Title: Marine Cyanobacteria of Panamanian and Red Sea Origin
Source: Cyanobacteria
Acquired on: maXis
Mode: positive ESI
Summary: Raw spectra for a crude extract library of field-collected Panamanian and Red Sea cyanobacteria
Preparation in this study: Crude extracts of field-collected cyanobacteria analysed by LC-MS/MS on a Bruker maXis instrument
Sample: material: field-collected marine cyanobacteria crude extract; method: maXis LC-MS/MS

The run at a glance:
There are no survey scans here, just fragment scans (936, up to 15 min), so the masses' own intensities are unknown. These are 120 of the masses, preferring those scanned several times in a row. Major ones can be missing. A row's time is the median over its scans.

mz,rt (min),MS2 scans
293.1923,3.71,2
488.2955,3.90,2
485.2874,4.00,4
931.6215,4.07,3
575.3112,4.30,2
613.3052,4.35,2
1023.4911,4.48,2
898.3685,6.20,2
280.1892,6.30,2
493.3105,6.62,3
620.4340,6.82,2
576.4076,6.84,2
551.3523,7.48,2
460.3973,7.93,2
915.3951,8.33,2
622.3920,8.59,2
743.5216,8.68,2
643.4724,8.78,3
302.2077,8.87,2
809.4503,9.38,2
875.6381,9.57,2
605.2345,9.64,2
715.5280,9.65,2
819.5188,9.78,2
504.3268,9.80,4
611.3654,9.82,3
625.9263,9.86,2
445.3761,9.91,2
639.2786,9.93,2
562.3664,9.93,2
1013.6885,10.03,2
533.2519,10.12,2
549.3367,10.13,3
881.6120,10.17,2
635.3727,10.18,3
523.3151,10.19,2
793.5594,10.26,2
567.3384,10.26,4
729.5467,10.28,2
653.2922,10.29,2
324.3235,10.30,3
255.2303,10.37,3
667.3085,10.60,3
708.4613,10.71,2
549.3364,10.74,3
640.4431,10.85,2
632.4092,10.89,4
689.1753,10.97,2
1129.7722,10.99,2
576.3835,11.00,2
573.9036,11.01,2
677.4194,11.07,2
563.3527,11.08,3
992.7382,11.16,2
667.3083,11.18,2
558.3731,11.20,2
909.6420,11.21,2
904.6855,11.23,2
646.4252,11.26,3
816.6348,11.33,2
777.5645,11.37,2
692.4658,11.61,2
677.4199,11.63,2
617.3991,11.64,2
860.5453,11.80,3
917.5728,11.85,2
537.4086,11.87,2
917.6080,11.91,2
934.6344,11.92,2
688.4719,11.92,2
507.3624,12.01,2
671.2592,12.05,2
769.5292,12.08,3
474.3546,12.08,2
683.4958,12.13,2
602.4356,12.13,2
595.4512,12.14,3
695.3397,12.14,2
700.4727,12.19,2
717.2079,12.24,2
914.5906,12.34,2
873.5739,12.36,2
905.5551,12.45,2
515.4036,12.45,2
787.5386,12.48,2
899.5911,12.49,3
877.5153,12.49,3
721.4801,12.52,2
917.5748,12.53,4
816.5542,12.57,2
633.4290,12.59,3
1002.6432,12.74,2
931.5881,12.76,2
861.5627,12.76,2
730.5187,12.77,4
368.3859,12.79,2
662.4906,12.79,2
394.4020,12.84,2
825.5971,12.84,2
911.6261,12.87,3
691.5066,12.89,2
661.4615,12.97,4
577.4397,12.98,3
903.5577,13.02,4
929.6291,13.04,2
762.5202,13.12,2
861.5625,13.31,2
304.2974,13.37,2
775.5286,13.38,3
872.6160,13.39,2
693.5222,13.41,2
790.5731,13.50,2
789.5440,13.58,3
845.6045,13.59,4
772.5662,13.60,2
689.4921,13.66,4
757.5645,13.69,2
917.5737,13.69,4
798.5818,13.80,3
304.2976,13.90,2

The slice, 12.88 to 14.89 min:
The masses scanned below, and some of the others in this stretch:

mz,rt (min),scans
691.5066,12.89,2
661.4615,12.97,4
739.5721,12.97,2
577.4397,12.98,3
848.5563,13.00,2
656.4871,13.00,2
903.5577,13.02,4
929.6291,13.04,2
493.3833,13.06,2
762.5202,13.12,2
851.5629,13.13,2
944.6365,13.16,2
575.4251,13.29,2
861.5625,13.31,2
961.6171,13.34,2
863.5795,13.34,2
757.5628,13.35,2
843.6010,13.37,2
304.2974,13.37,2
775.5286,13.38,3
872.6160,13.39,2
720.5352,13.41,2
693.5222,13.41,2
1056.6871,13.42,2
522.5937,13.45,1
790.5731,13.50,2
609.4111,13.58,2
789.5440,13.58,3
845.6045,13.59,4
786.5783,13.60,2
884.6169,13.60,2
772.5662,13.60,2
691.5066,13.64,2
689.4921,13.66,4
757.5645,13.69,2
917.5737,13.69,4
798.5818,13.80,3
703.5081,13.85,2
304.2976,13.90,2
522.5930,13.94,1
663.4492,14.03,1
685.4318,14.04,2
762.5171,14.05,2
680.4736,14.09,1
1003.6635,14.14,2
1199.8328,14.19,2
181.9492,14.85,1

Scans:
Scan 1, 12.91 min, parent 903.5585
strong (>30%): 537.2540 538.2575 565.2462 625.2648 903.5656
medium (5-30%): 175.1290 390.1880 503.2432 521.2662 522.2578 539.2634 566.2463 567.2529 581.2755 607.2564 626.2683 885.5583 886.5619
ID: [M+H]+ of C55H74N4O7; a weak lead is C=Cc1c(C)c2cc3nc(c4c5nc(cc6[nH]c(cc1[nH]2)c(C)c6CC)C(C)=C5C(=O)OC4(O)C(=O)OC)C(CCC(=O)OCC=C(C)CCCC(C)CCCC(C)CCCC(C)C)C3C or something close to it. This scan alone may not settle the call.
Peak formulas, by exact mass:
  522.2578: C29H36N3O6+
  565.2462: C33H33N4O5+
  567.2529: C34H35N2O6+
  581.2755: C34H37N4O5+
  607.2564: C35H35N4O6+
  625.2648: C35H37N4O7+
  885.5583: C55H73N4O6+ (H2O lost)
  903.5656: C55H75N4O7+ precursor

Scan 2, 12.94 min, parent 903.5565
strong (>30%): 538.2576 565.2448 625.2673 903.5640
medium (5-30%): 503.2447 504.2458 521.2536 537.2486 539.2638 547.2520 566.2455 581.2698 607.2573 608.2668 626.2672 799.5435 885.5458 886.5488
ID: Tentative composition C55H75N4O7+. Likely class: Tetrapyrroles and derivatives. This scan alone may not settle the call.
Structure candidates for C55H74N4O7 [M+H]+, most likely first:
  C=Cc1c(C)c2cc3nc(c4c5nc(cc6[nH]c(cc1[nH]2)c(C)c6CC)C(C)=C5C(=O)OC4(O)C(=O)OC)C(CCC(=O)OCC=C(C)CCCC(C)CCCC(C)CCCC(C)C)C3C: 0.34
  not listed: 0.66
Peak formulas, by exact mass:
  537.2486: C32H33N4O4+
  565.2448: C33H33N4O5+
  607.2573: C35H35N4O6+
  608.2668: C37H38NO7+
  625.2673: C35H37N4O7+
  885.5458: C55H73N4O6+ (H2O lost)
  903.5640: C55H75N4O7+ precursor

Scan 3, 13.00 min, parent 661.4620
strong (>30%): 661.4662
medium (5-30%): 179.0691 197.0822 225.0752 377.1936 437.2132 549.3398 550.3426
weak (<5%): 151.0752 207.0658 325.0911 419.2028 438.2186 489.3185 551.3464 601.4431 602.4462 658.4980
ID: Tentative composition C37H66NaO8+.
Peak formulas, by exact mass:
  151.0752: C9H11O2+
  197.0822: C10H13O4+
  207.0658: C11H11O4+
  377.1936: C19H30NaO6+
  419.2028: C21H32NaO7+
  437.2132: C21H34NaO8+
  489.3185: C27H46NaO6+ (C10H20O2 lost)
  549.3398: C29H50NaO8+ (C8H16 lost)
  601.4431: C35H62NaO6+ (C2H4O2 lost)
  661.4662: C37H66NaO8+ precursor

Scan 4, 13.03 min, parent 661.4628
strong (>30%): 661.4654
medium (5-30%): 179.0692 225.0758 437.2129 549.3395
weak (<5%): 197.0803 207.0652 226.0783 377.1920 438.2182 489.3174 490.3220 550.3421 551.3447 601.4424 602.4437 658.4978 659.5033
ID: Tentative composition C37H66NaO8+.
Peak formulas, by exact mass:
  377.1920: C19H30NaO6+
  437.2129: C21H34NaO8+
  489.3174: C27H46NaO6+ (C10H20O2 lost)
  549.3395: C29H50NaO8+ (C8H16 lost)
  601.4424: C35H62NaO6+ (C2H4O2 lost)
  661.4654: C37H66NaO8+ precursor

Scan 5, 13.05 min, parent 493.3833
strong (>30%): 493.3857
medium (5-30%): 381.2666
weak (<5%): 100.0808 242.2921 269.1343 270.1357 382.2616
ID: Tentative composition C28H54NaO5+. This scan alone may not settle the call.

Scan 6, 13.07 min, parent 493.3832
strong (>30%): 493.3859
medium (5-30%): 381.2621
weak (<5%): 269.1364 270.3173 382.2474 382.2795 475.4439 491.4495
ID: Likely formula C28H54O5 ([M+Na]+, ion C28H54NaO5+). This scan alone may not settle the call.
Structure candidates for C28H54O5 [M+Na]+, most likely first:
  2-ethylhexyl 6-[6-(2-ethylhexoxy)-6-oxohexoxy]hexanoate, CCCCC(CC)COC(=O)CCCCCOCCCCCC(=O)OCC(CC)CCCC: 0.15
  not listed: 0.85
Peak formulas, by exact mass:
  381.2621: C20H38NaO5+ (C8H16 lost)
  493.3859: C28H54NaO5+ precursor

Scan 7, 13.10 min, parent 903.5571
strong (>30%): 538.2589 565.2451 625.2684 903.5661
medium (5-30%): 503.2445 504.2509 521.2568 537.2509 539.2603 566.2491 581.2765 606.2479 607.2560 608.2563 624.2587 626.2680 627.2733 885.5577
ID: Tentative composition C55H75N4O7+. Likely class: Tetrapyrroles and derivatives. This scan alone may not settle the call.
Structure candidates for C55H74N4O7 [M+H]+, most likely first:
  C=Cc1c(C)c2cc3nc(c4c5nc(cc6[nH]c(cc1[nH]2)c(C)c6CC)C(C)=C5C(=O)OC4(O)C(=O)OC)C(CCC(=O)OCC=C(C)CCCC(C)CCCC(C)CCCC(C)C)C3C: 0.34
  not listed: 0.66
Peak formulas, by exact mass:
  537.2509: C32H33N4O4+
  565.2451: C33H33N4O5+
  581.2765: C34H37N4O5+
  606.2479: C37H36NO7+
  607.2560: C35H35N4O6+
  625.2684: C35H37N4O7+
  885.5577: C55H73N4O6+ (H2O lost)
  903.5661: C55H75N4O7+ precursor

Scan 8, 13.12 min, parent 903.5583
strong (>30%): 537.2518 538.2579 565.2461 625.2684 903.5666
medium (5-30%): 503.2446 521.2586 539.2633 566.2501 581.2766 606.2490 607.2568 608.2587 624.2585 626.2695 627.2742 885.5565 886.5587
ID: Likely formula C55H74N4O7 ([M+H]+, ion C55H75N4O7+). This scan alone may not settle the call.
Structure candidates for C55H74N4O7 [M+H]+, most likely first:
  C=Cc1c(C)c2cc3nc(c4c5nc(cc6[nH]c(cc1[nH]2)c(C)c6CC)C(C)=C5C(=O)OC4(O)C(=O)OC)C(CCC(=O)OCC=C(C)CCCC(C)CCCC(C)CCCC(C)C)C3C: 0.38
  not listed: 0.62
Peak formulas, by exact mass:
  537.2518: C32H33N4O4+
  565.2461: C33H33N4O5+
  581.2766: C34H37N4O5+
  606.2490: C37H36NO7+
  607.2568: C35H35N4O6+
  608.2587: C37H38NO7+
  625.2684: C35H37N4O7+
  885.5565: C55H73N4O6+ (H2O lost)
  903.5666: C55H75N4O7+ precursor

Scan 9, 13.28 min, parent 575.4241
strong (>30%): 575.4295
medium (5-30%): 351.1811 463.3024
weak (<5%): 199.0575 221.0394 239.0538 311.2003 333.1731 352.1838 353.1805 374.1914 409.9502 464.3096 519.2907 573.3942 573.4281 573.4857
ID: Tentative composition C33H60NaO6+. This scan alone may not settle the call.
Peak formulas, by exact mass:
  199.0575: C7H12NaO5+
  351.1811: C17H28NaO6+
  463.3024: C25H44NaO6+ (C8H16 lost)
  575.4295: C33H60NaO6+ precursor

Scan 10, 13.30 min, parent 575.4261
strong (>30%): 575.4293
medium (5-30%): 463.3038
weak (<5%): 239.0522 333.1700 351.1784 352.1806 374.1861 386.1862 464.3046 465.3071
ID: Tentative composition C33H60NaO6+. This scan alone may not settle the call.
Peak formulas, by exact mass:
  239.0522: C9H12NaO6+
  333.1700: C17H26NaO5+
  351.1784: C17H28NaO6+
  463.3038: C25H44NaO6+ (C8H16 lost)
  575.4293: C33H60NaO6+ precursor

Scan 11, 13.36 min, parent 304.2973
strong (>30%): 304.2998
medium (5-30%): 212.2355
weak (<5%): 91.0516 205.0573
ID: Tentative composition C21H38N+.
Peak formulas, by exact mass:
  212.2355: C14H30N+ (C7H8 lost)
  304.2998: C21H38N+ precursor

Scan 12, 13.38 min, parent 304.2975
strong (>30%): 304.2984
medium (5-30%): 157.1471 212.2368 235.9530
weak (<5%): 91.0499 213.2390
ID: Composition C21H38N+; not identified further.

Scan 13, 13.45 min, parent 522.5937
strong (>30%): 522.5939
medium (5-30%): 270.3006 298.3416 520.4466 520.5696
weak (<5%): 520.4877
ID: Tentative composition C36H76N+. This scan alone may not settle the call.

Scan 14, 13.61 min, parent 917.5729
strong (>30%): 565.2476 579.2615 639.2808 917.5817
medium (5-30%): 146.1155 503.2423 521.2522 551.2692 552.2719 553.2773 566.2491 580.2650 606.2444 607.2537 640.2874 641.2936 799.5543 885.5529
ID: Tentative composition C56H77N4O7+.
Structure candidates for C56H76N4O7 [M+H]+, most likely first:
  C=Cc1c(C)c2cc3nc(c4c5nc(cc6[nH]c(cc1[nH]2)c(C)c6CC)C(C)=C5C(=O)OC4(OC)C(=O)OC)C(CCC(=O)OCC=C(C)CCCC(C)CCCC(C)CCCC(C)C)C3C: 0.30
  not listed: 0.70
Peak formulas, by exact mass:
  565.2476: C33H33N4O5+
  579.2615: C34H35N4O5+
  580.2650: C36H38NO6+
  606.2444: C37H36NO7+
  607.2537: C35H35N4O6+
  639.2808: C36H39N4O7+
  885.5529: C55H73N4O6+ (CH4O lost)
  917.5817: C56H77N4O7+ precursor

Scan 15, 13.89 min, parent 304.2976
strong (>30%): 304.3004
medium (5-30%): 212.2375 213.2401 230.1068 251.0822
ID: Tentative composition C21H38N+.
Peak formulas, by exact mass:
  212.2375: C14H30N+ (C7H8 lost)
  304.3004: C21H38N+ precursor

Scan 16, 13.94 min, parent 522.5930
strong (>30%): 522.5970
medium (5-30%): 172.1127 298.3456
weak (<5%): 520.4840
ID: Tentative composition C36H76N+.

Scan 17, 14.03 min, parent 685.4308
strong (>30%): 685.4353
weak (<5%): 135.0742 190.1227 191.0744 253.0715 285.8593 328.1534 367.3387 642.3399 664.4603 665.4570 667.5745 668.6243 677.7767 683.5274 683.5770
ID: Tentative composition C42H63NaO4P+. Another ion of the same compound would help confirm this.

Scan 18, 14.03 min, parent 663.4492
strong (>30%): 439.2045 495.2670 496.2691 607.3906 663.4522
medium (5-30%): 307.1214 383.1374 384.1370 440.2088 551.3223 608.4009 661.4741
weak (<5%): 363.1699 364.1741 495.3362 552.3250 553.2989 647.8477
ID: Likely Tris(2,4-di-tert-butylphenyl)phosphate, CC(C)(C)c1ccc(OP(=O)(Oc2ccc(C(C)(C)C)cc2C(C)(C)C)Oc2ccc(C(C)(C)C)cc2C(C)(C)C)c(C(C)(C)C)c1 (C42H63O4P, [M+H]+).
Structure candidates for C42H63O4P [M+H]+, most likely first:
  Tris(2,4-di-tert-butylphenyl)phosphate, CC(C)(C)c1ccc(OP(=O)(Oc2ccc(C(C)(C)C)cc2C(C)(C)C)Oc2ccc(C(C)(C)C)cc2C(C)(C)C)c(C(C)(C)C)c1: 0.73
  not listed: 0.27
Peak formulas, by exact mass:
  363.1699: C20H28O4P+
  383.1374: C22H24O4P+
  439.2045: C26H32O4P+
  495.2670: C30H40O4P+ (C12H24 lost)
  551.3223: C34H48O4P+ (C8H16 lost)
  607.3906: C38H56O4P+ (C4H8 lost)
  663.4522: C42H64O4P+ precursor

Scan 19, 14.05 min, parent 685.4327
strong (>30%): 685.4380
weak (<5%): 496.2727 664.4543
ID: Appears at about the same time as scan 18, and together they fit one molecule, C42H63O4P, as [M+H]+ there and [M+Na]+ here. Likely Tris(2,4-di-tert-butylphenyl)phosphate, CC(C)(C)c1ccc(OP(=O)(Oc2ccc(C(C)(C)C)cc2C(C)(C)C)Oc2ccc(C(C)(C)C)cc2C(C)(C)C)c(C(C)(C)C)c1 (C42H63O4P, [M+Na]+). Another ion of the same compound would help confirm this.

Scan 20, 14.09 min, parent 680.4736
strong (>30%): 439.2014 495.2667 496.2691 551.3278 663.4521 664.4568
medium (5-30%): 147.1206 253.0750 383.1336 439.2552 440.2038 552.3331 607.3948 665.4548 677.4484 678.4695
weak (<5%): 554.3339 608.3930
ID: Appears at about the same time as scan 18, and together they fit one molecule, C42H63O4P, as [M+H]+ there and [M+NH4]+ here. That would make the ion C42H67NO4P+.
Peak formulas, by exact mass:
  439.2014: C26H32O4P+
  495.2667: C30H40O4P+ (C12H27N lost)
  551.3278: C34H48O4P+ (C8H19N lost)
  554.3339: C33H49NO4P+ (C9H18 lost)
  607.3948: C38H56O4P+ (C4H11N lost)
  608.3930: C37H55NO4P+ (C5H12 lost)
  663.4521: C42H64O4P+ (NH3 lost)
  664.4568: C41H63NO4P+ (CH4 lost)

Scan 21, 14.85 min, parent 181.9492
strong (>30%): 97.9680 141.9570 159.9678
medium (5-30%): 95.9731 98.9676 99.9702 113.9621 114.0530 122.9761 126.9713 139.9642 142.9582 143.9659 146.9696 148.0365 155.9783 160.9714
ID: Reads as inorganic or metal-containing ion.

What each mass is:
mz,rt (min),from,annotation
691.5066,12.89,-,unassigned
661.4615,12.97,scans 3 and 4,tentatively C37H66NaO8+
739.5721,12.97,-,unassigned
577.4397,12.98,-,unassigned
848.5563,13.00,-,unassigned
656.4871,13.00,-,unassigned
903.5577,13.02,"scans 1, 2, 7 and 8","tentatively C=Cc1c(C)c2cc3nc(c4c5nc(cc6[nH]c(cc1[nH]2)c(C)c6CC)C(C)=C5C(=O)OC4(O)C(=O)OC)C(CCC(=O)OCC=C(C)CCCC(C)CCCC(C)CCCC(C)C)C3C or an isomer, C55H74N4O7 [M+H]+"
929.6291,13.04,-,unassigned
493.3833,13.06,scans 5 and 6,probably C28H54O5 [M+Na]+
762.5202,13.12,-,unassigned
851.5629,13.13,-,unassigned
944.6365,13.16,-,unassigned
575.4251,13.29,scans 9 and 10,tentatively C33H60NaO6+
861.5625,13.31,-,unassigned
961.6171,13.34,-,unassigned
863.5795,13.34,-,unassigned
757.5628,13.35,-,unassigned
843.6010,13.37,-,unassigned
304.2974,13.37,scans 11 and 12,tentatively C21H38N+
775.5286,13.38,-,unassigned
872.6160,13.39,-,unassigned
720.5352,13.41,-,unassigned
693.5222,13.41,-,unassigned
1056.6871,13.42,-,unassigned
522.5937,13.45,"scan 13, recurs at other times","tentatively C36H76N+ (perhaps background, or a peak's tail)"
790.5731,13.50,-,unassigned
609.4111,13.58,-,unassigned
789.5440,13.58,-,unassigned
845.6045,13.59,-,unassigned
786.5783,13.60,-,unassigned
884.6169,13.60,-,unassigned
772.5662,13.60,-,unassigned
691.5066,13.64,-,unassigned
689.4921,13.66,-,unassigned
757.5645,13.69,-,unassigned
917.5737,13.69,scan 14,tentatively C56H77N4O7+
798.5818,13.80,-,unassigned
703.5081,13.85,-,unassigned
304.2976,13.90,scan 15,tentatively C21H38N+
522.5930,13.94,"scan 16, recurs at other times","tentatively C36H76N+ (perhaps background, or a peak's tail)"
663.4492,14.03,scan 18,"likely Tris(2,4-di-tert-butylphenyl)phosphate, C42H63O4P [M+H]+, usually a lab contaminant"
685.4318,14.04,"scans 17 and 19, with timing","probably [M+Na]+ of the molecule that gives 663.4492 (likely Tris(2,4-di-tert-butylphenyl)phosphate), usually a lab contaminant"
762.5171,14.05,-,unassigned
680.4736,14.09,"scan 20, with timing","probably [M+NH4]+ of the molecule that gives 663.4492 (likely Tris(2,4-di-tert-butylphenyl)phosphate), usually a lab contaminant"
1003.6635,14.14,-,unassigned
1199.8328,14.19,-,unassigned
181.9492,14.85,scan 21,probably an inorganic or metal-containing ion

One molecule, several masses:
- At 14.03 min, 3 masses probably come from one molecule, likely Tris(2,4-di-tert-butylphenyl)phosphate (C42H63O4P), usually a lab contaminant: 663.4492 [M+H]+, 685.4318 [M+Na]+ and 680.4736 [M+NH4]+.